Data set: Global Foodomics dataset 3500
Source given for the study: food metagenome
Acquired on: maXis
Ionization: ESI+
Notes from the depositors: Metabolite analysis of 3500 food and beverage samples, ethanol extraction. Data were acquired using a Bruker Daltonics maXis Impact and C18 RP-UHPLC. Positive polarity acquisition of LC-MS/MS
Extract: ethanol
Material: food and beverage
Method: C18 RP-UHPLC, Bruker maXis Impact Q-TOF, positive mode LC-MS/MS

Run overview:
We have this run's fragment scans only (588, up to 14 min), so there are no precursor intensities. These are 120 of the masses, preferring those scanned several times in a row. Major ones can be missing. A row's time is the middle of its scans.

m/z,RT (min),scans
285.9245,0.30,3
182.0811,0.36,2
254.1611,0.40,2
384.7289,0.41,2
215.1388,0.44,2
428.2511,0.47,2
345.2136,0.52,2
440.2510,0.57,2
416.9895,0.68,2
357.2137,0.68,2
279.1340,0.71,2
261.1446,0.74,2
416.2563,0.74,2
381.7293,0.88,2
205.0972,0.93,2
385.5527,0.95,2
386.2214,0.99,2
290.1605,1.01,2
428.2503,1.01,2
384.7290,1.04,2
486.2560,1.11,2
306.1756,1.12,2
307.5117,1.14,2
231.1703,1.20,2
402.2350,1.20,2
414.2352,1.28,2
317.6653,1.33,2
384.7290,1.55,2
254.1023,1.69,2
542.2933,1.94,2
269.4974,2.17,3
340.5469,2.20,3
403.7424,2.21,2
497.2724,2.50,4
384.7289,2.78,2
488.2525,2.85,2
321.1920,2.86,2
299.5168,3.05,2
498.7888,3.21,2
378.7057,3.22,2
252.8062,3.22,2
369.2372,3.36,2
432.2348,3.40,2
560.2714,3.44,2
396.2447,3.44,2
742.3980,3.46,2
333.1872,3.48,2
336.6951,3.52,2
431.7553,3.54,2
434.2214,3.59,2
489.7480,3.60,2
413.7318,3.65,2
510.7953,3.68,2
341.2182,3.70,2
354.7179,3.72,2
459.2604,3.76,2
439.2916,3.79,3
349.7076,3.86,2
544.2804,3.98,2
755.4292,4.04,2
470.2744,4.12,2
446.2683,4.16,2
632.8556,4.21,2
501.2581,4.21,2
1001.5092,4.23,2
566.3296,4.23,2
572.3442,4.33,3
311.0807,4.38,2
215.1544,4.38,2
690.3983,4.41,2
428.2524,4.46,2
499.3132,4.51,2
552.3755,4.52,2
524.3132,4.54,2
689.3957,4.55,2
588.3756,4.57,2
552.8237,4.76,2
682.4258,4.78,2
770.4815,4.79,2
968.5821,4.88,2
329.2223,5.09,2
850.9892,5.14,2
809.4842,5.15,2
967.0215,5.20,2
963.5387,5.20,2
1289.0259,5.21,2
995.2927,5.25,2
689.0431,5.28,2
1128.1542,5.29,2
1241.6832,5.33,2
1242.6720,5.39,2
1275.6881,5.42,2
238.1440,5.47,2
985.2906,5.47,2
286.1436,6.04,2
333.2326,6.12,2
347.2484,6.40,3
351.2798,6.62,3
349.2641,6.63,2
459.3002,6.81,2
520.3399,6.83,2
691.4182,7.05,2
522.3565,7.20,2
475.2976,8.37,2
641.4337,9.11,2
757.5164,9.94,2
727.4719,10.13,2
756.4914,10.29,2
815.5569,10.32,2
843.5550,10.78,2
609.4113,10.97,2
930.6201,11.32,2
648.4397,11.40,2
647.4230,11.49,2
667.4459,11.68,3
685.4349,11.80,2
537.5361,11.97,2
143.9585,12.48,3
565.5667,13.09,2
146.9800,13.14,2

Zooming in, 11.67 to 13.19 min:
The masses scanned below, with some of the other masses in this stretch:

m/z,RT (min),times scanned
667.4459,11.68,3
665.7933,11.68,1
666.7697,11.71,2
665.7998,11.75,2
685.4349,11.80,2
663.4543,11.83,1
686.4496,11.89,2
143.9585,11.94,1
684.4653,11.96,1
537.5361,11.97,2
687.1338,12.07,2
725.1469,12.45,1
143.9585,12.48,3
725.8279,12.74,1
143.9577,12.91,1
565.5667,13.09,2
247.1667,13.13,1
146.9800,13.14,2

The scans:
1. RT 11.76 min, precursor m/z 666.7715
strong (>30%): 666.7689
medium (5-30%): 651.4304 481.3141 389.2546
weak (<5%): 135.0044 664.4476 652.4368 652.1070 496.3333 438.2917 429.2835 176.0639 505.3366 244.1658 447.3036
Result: Likely inorganic or metal-containing ion. A better scan would help confirm this. Confidence 0.77.

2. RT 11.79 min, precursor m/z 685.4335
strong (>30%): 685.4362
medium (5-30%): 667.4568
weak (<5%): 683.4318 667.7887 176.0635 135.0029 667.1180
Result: Composition C42H63NaO4P+; not identified further. Another ion of the same compound would help confirm this.

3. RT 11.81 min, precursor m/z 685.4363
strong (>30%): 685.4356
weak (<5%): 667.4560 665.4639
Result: Ion formula probably C42H63NaO4P+. Another ion of the same compound would help confirm this.

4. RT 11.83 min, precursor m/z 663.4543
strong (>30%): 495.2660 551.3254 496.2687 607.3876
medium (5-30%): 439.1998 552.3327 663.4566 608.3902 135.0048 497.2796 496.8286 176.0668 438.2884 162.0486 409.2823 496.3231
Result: Composition C42H64O4P+; not identified further. A better scan would help confirm this.

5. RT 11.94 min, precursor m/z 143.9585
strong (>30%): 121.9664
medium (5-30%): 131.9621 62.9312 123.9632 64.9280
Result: Likely inorganic or metal-containing ion. Confidence 0.80.

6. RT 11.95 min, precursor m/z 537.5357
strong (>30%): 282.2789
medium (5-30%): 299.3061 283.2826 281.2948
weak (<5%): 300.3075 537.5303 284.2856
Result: Tentatively N-[2-(hexadecanoylamino)ethyl]hexadecanamide, CCCCCCCCCCCCCCCC(=O)NCCNC(=O)CCCCCCCCCCCCCCC or a related isomer (C34H68N2O2, [M+H]+). Confidence 0.68. Class: Fatty Acyls.
Annotated peaks:
  281.2948 C18H37N2+
  282.2789 C18H36NO+
  299.3061 C18H39N2O+
  537.5303 C34H69N2O2+ (precursor)

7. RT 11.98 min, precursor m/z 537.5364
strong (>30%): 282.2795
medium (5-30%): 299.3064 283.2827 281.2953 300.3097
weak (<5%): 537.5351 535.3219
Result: Tentatively N-[2-(hexadecanoylamino)ethyl]hexadecanamide, CCCCCCCCCCCCCCCC(=O)NCCNC(=O)CCCCCCCCCCCCCCC or a related isomer (C34H68N2O2, [M+H]+). Confidence 0.68.
Annotated peaks:
  281.2953 C18H37N2+
  282.2795 C18H36NO+
  299.3064 C18H39N2O+
  537.5351 C34H69N2O2+ (precursor)

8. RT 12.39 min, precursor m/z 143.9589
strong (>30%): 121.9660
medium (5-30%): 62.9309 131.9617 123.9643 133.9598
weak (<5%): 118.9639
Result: Likely inorganic or metal-containing ion. Confidence 0.80.

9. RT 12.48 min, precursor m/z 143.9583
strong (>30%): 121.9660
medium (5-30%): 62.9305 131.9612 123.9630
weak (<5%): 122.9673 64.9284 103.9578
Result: Likely inorganic or metal-containing ion. Confidence 0.80.

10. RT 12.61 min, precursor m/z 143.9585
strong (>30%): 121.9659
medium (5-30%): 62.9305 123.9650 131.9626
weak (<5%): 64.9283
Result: Likely inorganic or metal-containing ion. Confidence 0.80.

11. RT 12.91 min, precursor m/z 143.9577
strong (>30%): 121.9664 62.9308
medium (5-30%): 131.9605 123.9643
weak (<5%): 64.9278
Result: Likely inorganic or metal-containing ion. Confidence 0.80.

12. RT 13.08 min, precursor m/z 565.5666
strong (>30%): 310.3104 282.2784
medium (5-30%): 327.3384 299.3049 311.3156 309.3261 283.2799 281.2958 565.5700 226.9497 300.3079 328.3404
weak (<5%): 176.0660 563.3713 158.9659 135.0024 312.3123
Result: Tentatively N-[2-(hexadecanoylamino)ethyl]octadecanamide, CCCCCCCCCCCCCCCCCC(=O)NCCNC(=O)CCCCCCCCCCCCCCC or a related isomer (C36H72N2O2, [M+H]+). Confidence 0.55. Class: Fatty Acyls.
Annotated peaks:
  281.2958 C18H37N2+
  282.2784 C18H36NO+
  299.3049 C18H39N2O+
  309.3261 C20H41N2+
  310.3104 C20H40NO+
  565.5700 C36H73N2O2+ (precursor)

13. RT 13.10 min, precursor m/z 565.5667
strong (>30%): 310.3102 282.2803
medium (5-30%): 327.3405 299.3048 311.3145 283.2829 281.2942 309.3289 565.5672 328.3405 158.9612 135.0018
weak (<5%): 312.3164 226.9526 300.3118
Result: Composition C36H73N2O2+; not identified further. A better scan would help confirm this.

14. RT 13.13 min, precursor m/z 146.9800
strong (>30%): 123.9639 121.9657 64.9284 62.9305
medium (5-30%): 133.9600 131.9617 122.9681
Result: Likely inorganic or metal-containing ion. Confidence 0.80.

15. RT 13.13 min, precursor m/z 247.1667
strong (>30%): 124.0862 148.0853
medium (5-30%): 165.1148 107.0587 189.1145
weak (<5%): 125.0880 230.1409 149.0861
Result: Composition C12H19N6+; not identified further. Another ion of the same compound would help confirm this. Confidence 0.98.
Annotated peaks:
  124.0862 C6H10N3+
  189.1145 C10H13N4+
  230.1409 C12H16N5+

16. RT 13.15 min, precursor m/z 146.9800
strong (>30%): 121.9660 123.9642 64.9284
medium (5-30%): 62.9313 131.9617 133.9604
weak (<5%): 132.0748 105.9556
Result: Likely inorganic or metal-containing ion. Confidence 0.80.

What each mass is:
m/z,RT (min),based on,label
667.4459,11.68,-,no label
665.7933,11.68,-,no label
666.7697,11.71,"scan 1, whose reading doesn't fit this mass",no label
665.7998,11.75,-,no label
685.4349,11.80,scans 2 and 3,probably C42H63NaO4P+
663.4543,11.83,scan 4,probably C42H64O4P+
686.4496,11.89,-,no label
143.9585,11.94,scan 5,probably an inorganic or metal-containing ion
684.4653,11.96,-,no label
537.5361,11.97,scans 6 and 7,"tentatively N-[2-(hexadecanoylamino)ethyl]hexadecanamide or an isomer, C34H68N2O2 [M+H]+, usually a lab contaminant"
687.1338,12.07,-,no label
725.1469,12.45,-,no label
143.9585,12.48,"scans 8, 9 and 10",probably an inorganic or metal-containing ion
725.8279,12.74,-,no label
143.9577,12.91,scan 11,probably an inorganic or metal-containing ion
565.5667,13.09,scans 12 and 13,"tentatively N-[2-(hexadecanoylamino)ethyl]octadecanamide or an isomer, C36H72N2O2 [M+H]+, usually a lab contaminant"
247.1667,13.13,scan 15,probably C12H19N6+
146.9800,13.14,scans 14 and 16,probably an inorganic or metal-containing ion